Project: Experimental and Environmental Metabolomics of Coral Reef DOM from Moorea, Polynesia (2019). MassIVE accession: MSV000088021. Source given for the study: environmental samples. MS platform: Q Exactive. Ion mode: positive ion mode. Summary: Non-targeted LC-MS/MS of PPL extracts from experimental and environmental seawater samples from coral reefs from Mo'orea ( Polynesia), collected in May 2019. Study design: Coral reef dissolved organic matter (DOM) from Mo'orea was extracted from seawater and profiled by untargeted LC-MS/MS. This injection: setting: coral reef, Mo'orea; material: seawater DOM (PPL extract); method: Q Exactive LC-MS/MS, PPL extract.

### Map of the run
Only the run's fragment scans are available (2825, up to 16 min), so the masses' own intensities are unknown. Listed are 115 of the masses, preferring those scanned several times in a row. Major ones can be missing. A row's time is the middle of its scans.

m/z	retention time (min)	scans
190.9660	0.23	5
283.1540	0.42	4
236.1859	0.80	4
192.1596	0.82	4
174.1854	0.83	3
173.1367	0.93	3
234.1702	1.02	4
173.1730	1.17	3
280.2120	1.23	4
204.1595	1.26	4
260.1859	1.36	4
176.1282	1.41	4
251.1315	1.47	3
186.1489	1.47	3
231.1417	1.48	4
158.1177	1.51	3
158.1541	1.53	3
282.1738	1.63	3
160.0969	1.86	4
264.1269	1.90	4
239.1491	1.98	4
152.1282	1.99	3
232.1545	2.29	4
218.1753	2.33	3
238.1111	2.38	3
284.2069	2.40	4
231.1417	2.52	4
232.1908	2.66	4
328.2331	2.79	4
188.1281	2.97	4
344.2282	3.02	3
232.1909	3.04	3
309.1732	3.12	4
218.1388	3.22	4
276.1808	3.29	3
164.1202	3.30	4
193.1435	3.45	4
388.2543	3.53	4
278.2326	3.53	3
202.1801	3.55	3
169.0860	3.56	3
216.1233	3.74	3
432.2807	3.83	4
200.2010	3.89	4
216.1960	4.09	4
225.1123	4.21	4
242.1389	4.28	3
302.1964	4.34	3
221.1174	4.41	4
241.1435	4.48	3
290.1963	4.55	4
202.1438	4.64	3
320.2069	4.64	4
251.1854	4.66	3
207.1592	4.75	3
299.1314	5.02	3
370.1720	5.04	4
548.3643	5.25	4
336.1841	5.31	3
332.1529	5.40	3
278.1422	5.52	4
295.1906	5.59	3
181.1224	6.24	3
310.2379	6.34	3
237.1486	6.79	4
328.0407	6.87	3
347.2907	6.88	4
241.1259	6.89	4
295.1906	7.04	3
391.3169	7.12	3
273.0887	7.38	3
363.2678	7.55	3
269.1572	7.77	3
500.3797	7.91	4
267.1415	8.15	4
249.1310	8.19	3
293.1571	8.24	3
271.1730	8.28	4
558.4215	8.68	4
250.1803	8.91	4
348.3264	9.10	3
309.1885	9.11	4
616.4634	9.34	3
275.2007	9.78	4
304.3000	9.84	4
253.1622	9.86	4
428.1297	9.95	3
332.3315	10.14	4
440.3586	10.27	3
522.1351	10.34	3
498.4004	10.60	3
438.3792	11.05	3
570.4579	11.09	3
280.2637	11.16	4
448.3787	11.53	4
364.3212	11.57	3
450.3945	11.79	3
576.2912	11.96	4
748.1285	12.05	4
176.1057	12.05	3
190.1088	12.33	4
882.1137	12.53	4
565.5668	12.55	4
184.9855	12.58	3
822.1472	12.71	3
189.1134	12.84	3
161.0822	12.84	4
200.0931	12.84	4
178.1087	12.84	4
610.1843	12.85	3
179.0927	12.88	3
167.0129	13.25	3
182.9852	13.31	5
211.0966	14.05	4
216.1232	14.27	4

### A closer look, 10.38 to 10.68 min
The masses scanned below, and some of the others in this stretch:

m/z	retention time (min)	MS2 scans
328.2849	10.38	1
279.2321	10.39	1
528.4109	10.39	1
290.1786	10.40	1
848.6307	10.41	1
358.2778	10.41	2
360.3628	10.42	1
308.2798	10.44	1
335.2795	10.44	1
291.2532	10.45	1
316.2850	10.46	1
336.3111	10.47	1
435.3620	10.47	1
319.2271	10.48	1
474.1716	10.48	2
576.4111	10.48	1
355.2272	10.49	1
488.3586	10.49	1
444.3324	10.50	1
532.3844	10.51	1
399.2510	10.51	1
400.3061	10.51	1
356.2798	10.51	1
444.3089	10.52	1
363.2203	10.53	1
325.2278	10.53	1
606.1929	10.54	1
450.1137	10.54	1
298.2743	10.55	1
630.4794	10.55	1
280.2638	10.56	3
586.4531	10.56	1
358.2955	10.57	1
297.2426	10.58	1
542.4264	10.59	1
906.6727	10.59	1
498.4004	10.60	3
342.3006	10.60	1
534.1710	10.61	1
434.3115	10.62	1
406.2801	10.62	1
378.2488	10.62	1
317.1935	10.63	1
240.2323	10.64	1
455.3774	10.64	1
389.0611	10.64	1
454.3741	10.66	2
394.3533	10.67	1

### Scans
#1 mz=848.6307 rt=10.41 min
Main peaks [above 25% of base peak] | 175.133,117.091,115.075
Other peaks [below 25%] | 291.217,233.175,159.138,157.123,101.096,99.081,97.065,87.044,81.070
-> [M+NH4]+ of C42H86O15, probably CC(O)COC(C)COC(C)COC(C)COC(C)COC(C)COC(C)COC(C)COC(C)COC(C)COC(C)COC(C)COC(C)COC(C)CO. Confidence 0.78.
Peak formulas, by exact mass: m/z 233.175 C12H25O4+ | m/z 175.133 C9H19O3+ | m/z 157.123 C9H17O2+ | m/z 117.091 C6H13O2+ | m/z 115.075 C6H11O2+ | m/z 101.096 C6H13O+ | m/z 99.081 C6H11O+ | m/z 97.065 C6H9O+ | m/z 87.044 C4H7O2+
Ranked candidates for C42H86O15 [M+NH4]+: CC(O)COC(C)COC(C)COC(C)COC(C)COC(C)COC(C)COC(C)COC(C)COC(C)COC(C)COC(C)COC(C)COC(C)CO: 0.78 | something else: 0.22

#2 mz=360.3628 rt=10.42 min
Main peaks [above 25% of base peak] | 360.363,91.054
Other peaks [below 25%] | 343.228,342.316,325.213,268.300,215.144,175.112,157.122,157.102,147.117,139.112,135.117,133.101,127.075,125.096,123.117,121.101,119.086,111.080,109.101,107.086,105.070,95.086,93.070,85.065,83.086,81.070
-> [M]+ of C25H46N; probably Cetalkonium, CCCCCCCCCCCCCCCC[N+](C)(C)Cc1ccccc1 or a near isomer. Confidence 0.89. Likely class: Benzene and substituted derivatives.
Peak formulas, by exact mass: m/z 360.363 C25H46N+ precursor | m/z 268.300 C18H38N+ loss of C7H8 | m/z 123.117 C9H15+ | m/z 119.086 C9H11+ | m/z 109.101 C8H13+ | m/z 107.086 C8H11+ | m/z 95.086 C7H11+ | m/z 93.070 C7H9+ | m/z 91.054 C7H7+ | m/z 81.070 C6H9+

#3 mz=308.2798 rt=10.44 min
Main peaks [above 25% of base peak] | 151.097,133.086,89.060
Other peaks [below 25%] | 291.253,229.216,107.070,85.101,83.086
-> [M+NH4]+ of C16H34O4; a weak lead is 2-[2-(2-decoxyethoxy)ethoxy]ethanol, CCCCCCCCCCOCCOCCOCCO or something close to it. Confidence 0.56.
Peak formulas, by exact mass: m/z 291.253 C16H35O4+ loss of NH3 | m/z 151.097 C6H15O4+ | m/z 107.070 C4H11O3+ | m/z 85.101 C6H13+

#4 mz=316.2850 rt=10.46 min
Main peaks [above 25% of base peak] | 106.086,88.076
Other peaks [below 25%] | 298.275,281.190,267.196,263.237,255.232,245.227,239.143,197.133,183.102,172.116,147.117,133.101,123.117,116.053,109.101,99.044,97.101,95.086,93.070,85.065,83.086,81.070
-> [M+H]+ of C18H37NO3; a weak lead is N,N-bis(2-hydroxyethyl)tetradecanamide, CCCCCCCCCCCCCC(=O)N(CCO)CCO or something close to it. Confidence 0.52.
Peak formulas, by exact mass: m/z 255.232 C16H31O2+ loss of C2H7NO | m/z 109.101 C8H13+ | m/z 106.086 C4H12NO2+ | m/z 95.086 C7H11+ | m/z 88.076 C4H10NO+ | m/z 81.070 C6H9+
Ranked candidates for C18H37NO3 [M+H]+: N,N-bis(2-hydroxyethyl)tetradecanamide, CCCCCCCCCCCCCC(=O)N(CCO)CCO: 0.37 | something else: 0.63

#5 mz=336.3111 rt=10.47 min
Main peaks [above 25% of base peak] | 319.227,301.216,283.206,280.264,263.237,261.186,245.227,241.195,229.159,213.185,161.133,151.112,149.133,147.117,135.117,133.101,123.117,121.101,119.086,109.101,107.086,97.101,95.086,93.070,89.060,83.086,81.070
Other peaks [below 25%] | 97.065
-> Tentative composition C18H42NO4+. Confidence 0.76.
Peak formulas, by exact mass: m/z 161.133 C12H17+ | m/z 151.112 C10H15O+ | m/z 149.133 C11H17+ | m/z 147.117 C11H15+ | m/z 135.117 C10H15+ | m/z 133.101 C10H13+ | m/z 123.117 C9H15+ | m/z 119.086 C9H11+ | m/z 109.101 C8H13+ | m/z 107.086 C8H11+ | m/z 97.101 C7H13+ | m/z 97.065 C6H9O+ | m/z 95.086 C7H11+ | m/z 93.070 C7H9+ | m/z 83.086 C6H11+ | m/z 81.070 C6H9+

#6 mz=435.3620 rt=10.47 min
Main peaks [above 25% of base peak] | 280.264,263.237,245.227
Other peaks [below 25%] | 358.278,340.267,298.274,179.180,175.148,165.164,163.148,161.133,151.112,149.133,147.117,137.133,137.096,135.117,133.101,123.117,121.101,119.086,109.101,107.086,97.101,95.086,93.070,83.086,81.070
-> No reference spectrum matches. No confident formula. Small ions: 165.164 C12H21+, 163.148 C12H19+, 161.133 C12H17+, 149.133 C11H17+, 147.117 C11H15+, 135.117 C10H15+, 133.101 C10H13+, 123.117 C9H15+, 119.086 C9H11+, 109.101 C8H13+, 107.086 C8H11+, 97.101 C7H13+, 95.086 C7H11+, 83.086 C6H11+, 81.070 C6H9+.

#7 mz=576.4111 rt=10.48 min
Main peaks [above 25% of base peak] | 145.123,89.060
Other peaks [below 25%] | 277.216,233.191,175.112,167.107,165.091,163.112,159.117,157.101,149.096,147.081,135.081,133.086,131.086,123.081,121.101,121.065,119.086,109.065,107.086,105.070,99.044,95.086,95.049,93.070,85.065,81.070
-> [M+NH4]+ of C30H54O9; a weak lead is CCCCCCCCc1ccc(OCCOCCOCCOCCOCCOCCOCCOCCO)cc1 or something close to it. Confidence 0.51.
Peak formulas, by exact mass: m/z 277.216 C18H29O2+ | m/z 233.191 C16H25O+ | m/z 175.112 C12H15O+ | m/z 167.107 C10H15O2+ | m/z 165.091 C10H13O2+ | m/z 163.112 C11H15O+ | m/z 159.117 C12H15+ | m/z 157.101 C12H13+ | m/z 149.096 C10H13O+ | m/z 147.081 C10H11O+ | m/z 145.123 C8H17O2+ | m/z 135.081 C9H11O+ | m/z 133.086 C6H13O3+ | m/z 131.086 C10H11+ | m/z 121.065 C8H9O+ | m/z 119.086 C9H11+ | m/z 109.065 C7H9O+ | m/z 107.086 C8H11+ | m/z 105.070 C8H9+ | m/z 99.044 C5H7O2+ | m/z 95.086 C7H11+ | m/z 95.049 C6H7O+ | m/z 93.070 C7H9+ | m/z 89.060 C4H9O2+ | m/z 85.065 C5H9O+ | m/z 81.070 C6H9+
Ranked candidates for C30H54O9 [M+NH4]+: CCCCCCCCc1ccc(OCCOCCOCCOCCOCCOCCOCCOCCO)cc1: 0.09 | Anapoe-X-114, CC(C)(C)CC(C)(C)c1ccc(OCCOCCOCCOCCOCCOCCOCCOCCO)cc1: 0.09 | something else: 0.82

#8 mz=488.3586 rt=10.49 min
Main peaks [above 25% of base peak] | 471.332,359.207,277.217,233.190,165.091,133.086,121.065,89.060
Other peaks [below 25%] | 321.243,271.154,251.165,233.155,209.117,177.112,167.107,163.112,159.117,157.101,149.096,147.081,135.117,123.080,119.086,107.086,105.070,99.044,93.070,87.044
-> Tentatively CC(C)(C)CC(C)(C)c1ccc(OCCOCCOCCOCCOCCOCCO)cc1 (C26H46O7, [M+NH4]+). Confidence 0.51.
Peak formulas, by exact mass: m/z 471.332 C26H47O7+ loss of NH3 | m/z 359.207 C18H31O7+ | m/z 271.154 C14H23O5+ | m/z 251.165 C15H23O3+ | m/z 233.190 C16H25O+ | m/z 209.117 C12H17O3+ | m/z 167.107 C10H15O2+ | m/z 165.091 C10H13O2+ | m/z 163.112 C11H15O+ | m/z 159.117 C12H15+ | m/z 157.101 C12H13+ | m/z 149.096 C10H13O+ | m/z 147.081 C10H11O+ | m/z 135.117 C10H15+ | m/z 121.065 C8H9O+ | m/z 119.086 C9H11+ | m/z 107.086 C8H11+ | m/z 105.070 C8H9+ | m/z 99.044 C5H7O2+ | m/z 93.070 C7H9+ | m/z 87.044 C4H7O2+
Ranked candidates for C26H46O7 [M+NH4]+: CC(C)(C)CC(C)(C)c1ccc(OCCOCCOCCOCCOCCOCCO)cc1: 0.51 | something else: 0.49

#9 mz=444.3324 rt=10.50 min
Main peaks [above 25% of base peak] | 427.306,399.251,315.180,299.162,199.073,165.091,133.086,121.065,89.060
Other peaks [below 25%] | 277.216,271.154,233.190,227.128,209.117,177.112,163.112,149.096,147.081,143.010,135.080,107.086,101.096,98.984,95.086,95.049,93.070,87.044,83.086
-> [M+NH4]+ of C24H42O6; a weak lead is CC(C)(C)CC(C)(C)c1ccc(OCCOCCOCCOCCOCCO)cc1 or something close to it. Confidence 0.52.
Peak formulas, by exact mass: m/z 427.306 C24H43O6+ loss of NH3 | m/z 315.180 C16H27O6+ | m/z 233.190 C16H25O+ | m/z 227.128 C12H19O4+ | m/z 209.117 C12H17O3+ | m/z 165.091 C10H13O2+ | m/z 147.081 C10H11O+ | m/z 121.065 C8H9O+ | m/z 107.086 C8H11+ | m/z 101.096 C6H13O+ | m/z 93.070 C7H9+ | m/z 83.086 C6H11+
Ranked candidates for C24H42O6 [M+NH4]+: CC(C)(C)CC(C)(C)c1ccc(OCCOCCOCCOCCOCCO)cc1: 0.35 | something else: 0.65

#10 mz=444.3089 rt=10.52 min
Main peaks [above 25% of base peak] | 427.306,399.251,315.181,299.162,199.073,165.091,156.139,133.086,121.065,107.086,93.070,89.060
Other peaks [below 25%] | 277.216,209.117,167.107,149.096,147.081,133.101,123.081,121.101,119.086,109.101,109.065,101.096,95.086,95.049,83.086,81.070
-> Tentative composition C20H47NO7P+. A better scan would help confirm this. Confidence 0.83.
Peak formulas, by exact mass: m/z 399.251 C18H40O7P+ loss of C2H7N | m/z 299.162 C12H28O6P+ | m/z 277.216 C18H29O2+ | m/z 209.117 C12H17O3+ | m/z 199.073 C6H16O5P+ | m/z 167.107 C10H15O2+ | m/z 165.091 C10H13O2+ | m/z 156.139 C9H18NO+ | m/z 149.096 C10H13O+ | m/z 147.081 C10H11O+ | m/z 133.101 C10H13+ | m/z 133.086 C6H13O3+ | m/z 121.065 C8H9O+ | m/z 119.086 C9H11+ | m/z 109.101 C8H13+ | m/z 109.065 C7H9O+ | m/z 107.086 C8H11+ | m/z 101.096 C6H13O+ | m/z 95.086 C7H11+ | m/z 95.049 C6H7O+ | m/z 93.070 C7H9+ | m/z 89.060 C4H9O2+ | m/z 83.086 C6H11+ | m/z 81.070 C6H9+

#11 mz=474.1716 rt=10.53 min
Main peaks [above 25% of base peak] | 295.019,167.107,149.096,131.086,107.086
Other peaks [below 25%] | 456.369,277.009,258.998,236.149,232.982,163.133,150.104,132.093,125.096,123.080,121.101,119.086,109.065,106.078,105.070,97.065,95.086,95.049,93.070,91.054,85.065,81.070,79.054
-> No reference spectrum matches. No confident formula. Small ions: 167.107 C10H15O2+, 163.133 C8H19O3+, 149.096 C10H13O+, 131.086 C10H11+, 109.065 C7H9O+, 107.086 C8H11+, 105.070 C8H9+, 93.070 C7H9+, 91.054 C7H7+, 85.065 C5H9O+, 79.054 C6H7+.

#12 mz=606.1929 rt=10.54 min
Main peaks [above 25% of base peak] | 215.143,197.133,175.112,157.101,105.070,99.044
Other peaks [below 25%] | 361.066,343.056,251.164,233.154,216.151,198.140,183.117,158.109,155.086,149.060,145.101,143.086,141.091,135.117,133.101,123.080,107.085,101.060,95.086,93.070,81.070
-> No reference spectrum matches. Formula candidates: C27H32N3O13+, score 0.30. Small ions: 157.101 C12H13+, 155.086 C12H11+, 141.091 C8H13O2+, 135.117 C10H15+, 105.070 C8H9+, 99.044 C5H7O2+.

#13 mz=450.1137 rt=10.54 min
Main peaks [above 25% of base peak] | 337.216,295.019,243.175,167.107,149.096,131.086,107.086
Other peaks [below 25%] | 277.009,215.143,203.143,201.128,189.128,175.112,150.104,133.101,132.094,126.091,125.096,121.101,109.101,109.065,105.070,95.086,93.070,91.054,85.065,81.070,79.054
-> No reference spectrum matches. Formula candidates: C15H26NNaO11P+, score 0.12. Small ions: 167.107 C10H15O2+, 149.096 C10H13O+, 133.101 C10H13+, 131.086 C10H11+, 126.091 C7H12NO+, 125.096 C8H13O+, 109.101 C8H13+, 109.065 C7H9O+, 107.086 C8H11+, 105.070 C8H9+, 95.086 C7H11+, 93.070 C7H9+, 91.054 C7H7+, 85.065 C5H9O+, 81.070 C6H9+, 79.054 C6H7+.

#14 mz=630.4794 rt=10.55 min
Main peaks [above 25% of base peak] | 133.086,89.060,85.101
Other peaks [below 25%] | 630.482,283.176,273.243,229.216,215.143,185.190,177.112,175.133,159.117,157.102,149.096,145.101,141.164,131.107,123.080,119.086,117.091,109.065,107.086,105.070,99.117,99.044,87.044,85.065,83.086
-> [M+NH4]+ of C31H64O11; a weak lead is CCCCCCCCCCCOCCOCCOCCOCCOCCOCCOCCOCCOCCOCCO or something close to it. Confidence 0.52.
Peak formulas, by exact mass: m/z 630.482 C31H68NO11+ precursor | m/z 283.176 C12H27O7+ | m/z 273.243 C16H33O3+ | m/z 229.216 C14H29O2+ | m/z 185.190 C12H25O+ | m/z 177.112 C8H17O4+ | m/z 159.117 C12H15+ | m/z 157.102 C12H13+ | m/z 149.096 C10H13O+ | m/z 141.164 C10H21+ | m/z 133.086 C6H13O3+ | m/z 131.107 C7H15O2+ | m/z 119.086 C9H11+ | m/z 117.091 C6H13O2+ | m/z 109.065 C7H9O+ | m/z 107.086 C8H11+ | m/z 105.070 C8H9+ | m/z 99.117 C7H15+ | m/z 89.060 C4H9O2+ | m/z 87.044 C4H7O2+ | m/z 85.101 C6H13+ | m/z 85.065 C5H9O+ | m/z 83.086 C6H11+

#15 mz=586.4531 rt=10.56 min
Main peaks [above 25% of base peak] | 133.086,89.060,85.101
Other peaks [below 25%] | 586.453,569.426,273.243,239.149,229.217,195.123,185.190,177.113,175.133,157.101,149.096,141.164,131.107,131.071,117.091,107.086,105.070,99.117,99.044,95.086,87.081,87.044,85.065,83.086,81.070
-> [M+NH4]+ of C29H60O10; a weak lead is CCCCCCCCCCCOCCOCCOCCOCCOCCOCCOCCOCCOCCO or something close to it. Confidence 0.51. Likely class: Organooxygen compounds.
Peak formulas, by exact mass: m/z 586.453 C29H64NO10+ precursor | m/z 273.243 C16H33O3+ | m/z 239.149 C10H23O6+ | m/z 229.217 C14H29O2+ | m/z 185.190 C12H25O+ | m/z 177.113 C8H17O4+ | m/z 175.133 C9H19O3+ | m/z 157.101 C12H13+ | m/z 141.164 C10H21+ | m/z 133.086 C6H13O3+ | m/z 131.107 C7H15O2+ | m/z 117.091 C6H13O2+ | m/z 107.086 C8H11+ | m/z 99.117 C7H15+ | m/z 89.060 C4H9O2+ | m/z 87.044 C4H7O2+ | m/z 85.101 C6H13+ | m/z 83.086 C6H11+

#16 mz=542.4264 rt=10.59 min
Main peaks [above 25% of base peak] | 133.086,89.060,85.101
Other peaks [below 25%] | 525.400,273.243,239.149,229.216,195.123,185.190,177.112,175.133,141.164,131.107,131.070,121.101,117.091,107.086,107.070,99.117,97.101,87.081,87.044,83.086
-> [M+NH4]+ of C27H56O9; a weak lead is CCCCCCCCCCCOCCOCCOCCOCCOCCOCCOCCOCCO or something close to it. Confidence 0.50. Likely class: Organooxygen compounds.
Peak formulas, by exact mass: m/z 525.400 C27H57O9+ loss of NH3 | m/z 273.243 C16H33O3+ | m/z 239.149 C10H23O6+ | m/z 229.216 C14H29O2+ | m/z 195.123 C8H19O5+ | m/z 185.190 C12H25O+ | m/z 177.112 C8H17O4+ | m/z 175.133 C9H19O3+ | m/z 141.164 C10H21+ | m/z 133.086 C6H13O3+ | m/z 131.107 C7H15O2+ | m/z 117.091 C6H13O2+ | m/z 99.117 C7H15+ | m/z 89.060 C4H9O2+ | m/z 87.044 C4H7O2+ | m/z 85.101 C6H13+ | m/z 83.086 C6H11+

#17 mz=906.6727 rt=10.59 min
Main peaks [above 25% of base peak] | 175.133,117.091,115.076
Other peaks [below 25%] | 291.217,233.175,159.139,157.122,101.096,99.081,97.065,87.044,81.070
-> [M+NH4]+ of C45H92O16, probably CC(O)COC(C)COC(C)COC(C)COC(C)COC(C)COC(C)COC(C)COC(C)COC(C)COC(C)COC(C)COC(C)COC(C)COC(C)CO. Confidence 0.77. Likely class: Organooxygen compounds.
Peak formulas, by exact mass: m/z 233.175 C12H25O4+ | m/z 175.133 C9H19O3+ | m/z 157.122 C9H17O2+ | m/z 117.091 C6H13O2+ | m/z 115.076 C6H11O2+ | m/z 101.096 C6H13O+ | m/z 99.081 C6H11O+ | m/z 97.065 C6H9O+ | m/z 87.044 C4H7O2+
Ranked candidates for C45H92O16 [M+NH4]+: CC(O)COC(C)COC(C)COC(C)COC(C)COC(C)COC(C)COC(C)COC(C)COC(C)COC(C)COC(C)COC(C)COC(C)COC(C)CO: 0.77 | something else: 0.23

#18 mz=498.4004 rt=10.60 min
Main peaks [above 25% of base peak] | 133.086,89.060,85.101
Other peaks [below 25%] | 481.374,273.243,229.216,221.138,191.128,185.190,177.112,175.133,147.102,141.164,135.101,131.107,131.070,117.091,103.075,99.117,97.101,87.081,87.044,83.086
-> [M+NH4]+ of C25H52O8; a weak lead is CCCCCCCCCCCOCCOCCOCCOCCOCCOCCOCCO or something close to it. Confidence 0.51.
Peak formulas, by exact mass: m/z 481.374 C25H53O8+ loss of NH3 | m/z 273.243 C16H33O3+ | m/z 229.216 C14H29O2+ | m/z 185.190 C12H25O+ | m/z 177.112 C8H17O4+ | m/z 175.133 C9H19O3+ | m/z 141.164 C10H21+ | m/z 133.086 C6H13O3+ | m/z 131.107 C7H15O2+ | m/z 117.091 C6H13O2+ | m/z 99.117 C7H15+ | m/z 89.060 C4H9O2+ | m/z 87.081 C5H11O+ | m/z 87.044 C4H7O2+ | m/z 85.101 C6H13+ | m/z 83.086 C6H11+

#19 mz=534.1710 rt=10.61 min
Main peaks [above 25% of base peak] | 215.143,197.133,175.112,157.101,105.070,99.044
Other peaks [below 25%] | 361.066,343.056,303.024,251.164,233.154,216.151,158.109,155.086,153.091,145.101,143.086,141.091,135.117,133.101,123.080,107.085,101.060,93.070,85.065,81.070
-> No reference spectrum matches. Formula candidates: C36H24NO4+, score 0.35. Small ions: 157.101 C12H13+, 155.086 C12H11+, 141.091 C8H13O2+, 135.117 C10H15+, 105.070 C8H9+, 99.044 C5H7O2+.

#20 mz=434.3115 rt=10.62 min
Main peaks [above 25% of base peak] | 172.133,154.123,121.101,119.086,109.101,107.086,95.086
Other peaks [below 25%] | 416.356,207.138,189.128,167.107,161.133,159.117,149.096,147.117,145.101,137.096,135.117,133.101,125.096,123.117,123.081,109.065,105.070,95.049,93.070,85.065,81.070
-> Composition C22H44NO7+; not identified further. A better scan would help confirm this. Confidence 0.91.
Peak formulas, by exact mass: m/z 207.138 C13H19O2+ | m/z 189.128 C13H17O+ | m/z 172.133 C9H18NO2+ | m/z 167.107 C10H15O2+ | m/z 161.133 C12H17+ | m/z 159.117 C12H15+ | m/z 154.123 C9H16NO+ | m/z 149.096 C10H13O+ | m/z 147.117 C11H15+ | m/z 145.101 C11H13+ | m/z 137.096 C9H13O+ | m/z 135.117 C10H15+ | m/z 133.101 C10H13+ | m/z 125.096 C8H13O+ | m/z 123.117 C9H15+ | m/z 119.086 C9H11+ | m/z 109.101 C8H13+ | m/z 109.065 C7H9O+ | m/z 107.086 C8H11+ | m/z 105.070 C8H9+ | m/z 95.086 C7H11+ | m/z 95.049 C6H7O+ | m/z 93.070 C7H9+ | m/z 85.065 C5H9O+ | m/z 81.070 C6H9+

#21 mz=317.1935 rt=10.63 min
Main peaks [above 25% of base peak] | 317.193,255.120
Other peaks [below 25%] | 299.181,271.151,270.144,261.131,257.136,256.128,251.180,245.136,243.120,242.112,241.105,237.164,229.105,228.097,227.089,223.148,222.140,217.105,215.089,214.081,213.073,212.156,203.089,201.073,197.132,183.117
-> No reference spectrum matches. Formula candidates: C20H29OS+, score 0.85. If C20H29OS+: assigned ions: 271.151 C18H23S+, 261.131 C16H21OS+, 257.136 C17H21S+, 255.120 C17H19S+, 251.180 C19H23+, 245.136 C16H21S+, 243.120 C16H19S+, 237.164 C18H21+, 229.105 C15H17S+, 223.148 C17H19+, 217.105 C14H17S+, 215.089 C14H15S+, 203.089 C13H15S+, 201.073 C13H13S+, 197.132 C15H17+, 183.117 C14H15+. Neutral losses: C2H6O to 271.151, C4H8 to 261.131.

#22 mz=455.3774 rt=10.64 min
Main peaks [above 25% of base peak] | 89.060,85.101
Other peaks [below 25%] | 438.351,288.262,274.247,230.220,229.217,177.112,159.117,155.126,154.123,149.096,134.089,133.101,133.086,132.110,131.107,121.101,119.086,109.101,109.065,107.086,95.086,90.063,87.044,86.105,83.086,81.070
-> C23H52NO7+; most likely C23H48O7 as [M+NH4]+. No structure assigned. What was isolated is the M+1 isotope of that ion. Confidence 0.76.

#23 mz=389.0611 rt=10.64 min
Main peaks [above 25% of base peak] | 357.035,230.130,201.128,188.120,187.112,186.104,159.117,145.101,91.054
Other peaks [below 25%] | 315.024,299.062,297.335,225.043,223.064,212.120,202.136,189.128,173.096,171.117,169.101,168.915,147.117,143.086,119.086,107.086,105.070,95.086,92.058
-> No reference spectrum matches. Formula candidates: C17H18BrN4O2+, score 0.60; C20H18ClO4S+, score 0.09. If right, neutral C17H17BrN4O2, [M+H]+. If C17H18BrN4O2+: fragment formulas: 357.035 C16H14BrN4O+, 315.024 C14H12BrN4+, 201.128 C14H17O+, 189.128 C13H17O+, 187.112 C13H15O+, 173.096 C12H13O+, 171.117 C13H15+, 169.101 C13H13+, 159.117 C12H15+, 147.117 C11H15+, 145.101 C11H13+, 143.086 C11H11+, 119.086 C9H11+, 107.086 C8H11+, 105.070 C8H9+, 95.086 C7H11+, 91.054 C7H7+. Neutral losses: CH4O to 357.035.

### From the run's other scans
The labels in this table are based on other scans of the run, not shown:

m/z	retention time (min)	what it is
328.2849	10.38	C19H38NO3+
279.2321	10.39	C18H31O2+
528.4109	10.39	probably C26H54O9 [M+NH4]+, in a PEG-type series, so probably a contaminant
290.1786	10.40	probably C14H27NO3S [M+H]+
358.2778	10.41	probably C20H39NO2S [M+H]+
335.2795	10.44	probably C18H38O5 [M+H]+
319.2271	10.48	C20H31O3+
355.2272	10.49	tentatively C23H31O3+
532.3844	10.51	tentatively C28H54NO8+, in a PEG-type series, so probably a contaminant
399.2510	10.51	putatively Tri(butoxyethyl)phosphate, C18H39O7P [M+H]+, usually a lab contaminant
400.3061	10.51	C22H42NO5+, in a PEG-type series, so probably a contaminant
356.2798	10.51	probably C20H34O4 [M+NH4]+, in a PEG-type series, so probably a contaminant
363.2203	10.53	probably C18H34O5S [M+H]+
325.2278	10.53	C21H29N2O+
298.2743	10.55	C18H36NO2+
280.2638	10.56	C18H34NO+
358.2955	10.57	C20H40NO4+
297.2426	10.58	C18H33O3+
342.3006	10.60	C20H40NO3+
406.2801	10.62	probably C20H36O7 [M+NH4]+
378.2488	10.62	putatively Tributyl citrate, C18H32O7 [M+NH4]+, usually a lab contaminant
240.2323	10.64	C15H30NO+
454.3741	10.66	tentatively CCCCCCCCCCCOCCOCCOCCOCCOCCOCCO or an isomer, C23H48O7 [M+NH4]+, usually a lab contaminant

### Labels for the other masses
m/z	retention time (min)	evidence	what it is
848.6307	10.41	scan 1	likely CC(O)COC(C)COC(C)COC(C)COC(C)COC(C)COC(C)COC(C)COC(C)COC(C)COC(C)COC(C)COC(C)COC(C)CO, C42H86O15 [M+NH4]+, usually a lab contaminant
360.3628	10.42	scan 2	likely Cetalkonium or an isomer, C25H46N [M]+, usually a lab contaminant
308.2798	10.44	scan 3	tentatively 2-[2-(2-decoxyethoxy)ethoxy]ethanol or an isomer, C16H34O4 [M+NH4]+, usually a lab contaminant
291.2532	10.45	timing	probably [M+H]+ of the molecule that gives 308.2798 (tentatively 2-[2-(2-decoxyethoxy)ethoxy]ethanol or an isomer), usually a lab contaminant
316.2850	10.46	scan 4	tentatively N,N-bis(2-hydroxyethyl)tetradecanamide or an isomer, C18H37NO3 [M+H]+, usually a lab contaminant
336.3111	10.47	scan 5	tentatively C18H42NO4+, in a PEG-type series, so probably a contaminant
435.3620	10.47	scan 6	no label
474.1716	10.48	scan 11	no label
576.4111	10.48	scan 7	tentatively CCCCCCCCc1ccc(OCCOCCOCCOCCOCCOCCOCCOCCO)cc1 or an isomer, C30H54O9 [M+NH4]+, usually a lab contaminant
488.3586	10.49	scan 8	tentatively CC(C)(C)CC(C)(C)c1ccc(OCCOCCOCCOCCOCCOCCO)cc1, C26H46O7 [M+NH4]+, usually a lab contaminant
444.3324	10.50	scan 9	tentatively CC(C)(C)CC(C)(C)c1ccc(OCCOCCOCCOCCOCCO)cc1 or an isomer, C24H42O6 [M+NH4]+, usually a lab contaminant
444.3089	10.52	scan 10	tentatively C20H47NO7P+
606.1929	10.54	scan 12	no label
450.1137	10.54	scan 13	no label
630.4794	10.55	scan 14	tentatively CCCCCCCCCCCOCCOCCOCCOCCOCCOCCOCCOCCOCCOCCO or an isomer, C31H64O11 [M+NH4]+, usually a lab contaminant
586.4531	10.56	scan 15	tentatively CCCCCCCCCCCOCCOCCOCCOCCOCCOCCOCCOCCOCCO or an isomer, C29H60O10 [M+NH4]+, usually a lab contaminant
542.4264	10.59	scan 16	tentatively CCCCCCCCCCCOCCOCCOCCOCCOCCOCCOCCOCCO or an isomer, C27H56O9 [M+NH4]+, usually a lab contaminant
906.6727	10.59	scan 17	likely CC(O)COC(C)COC(C)COC(C)COC(C)COC(C)COC(C)COC(C)COC(C)COC(C)COC(C)COC(C)COC(C)COC(C)COC(C)CO, C45H92O16 [M+NH4]+, usually a lab contaminant
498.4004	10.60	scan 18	tentatively CCCCCCCCCCCOCCOCCOCCOCCOCCOCCOCCO or an isomer, C25H52O8 [M+NH4]+, usually a lab contaminant
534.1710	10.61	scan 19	no label
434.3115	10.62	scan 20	probably C22H44NO7+
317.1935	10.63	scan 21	no label
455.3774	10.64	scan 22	perhaps an isotope peak of C23H52NO7+
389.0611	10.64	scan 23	no label
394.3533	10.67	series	probably an ethoxylated polymer, in a series with steps of C2H4O

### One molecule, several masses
- At 10.44 min, 2 masses probably come from one molecule, tentatively 2-[2-(2-decoxyethoxy)ethoxy]ethanol or an isomer (C16H34O4), usually a lab contaminant: 308.2798 [M+NH4]+ and 291.2532 [M+H]+.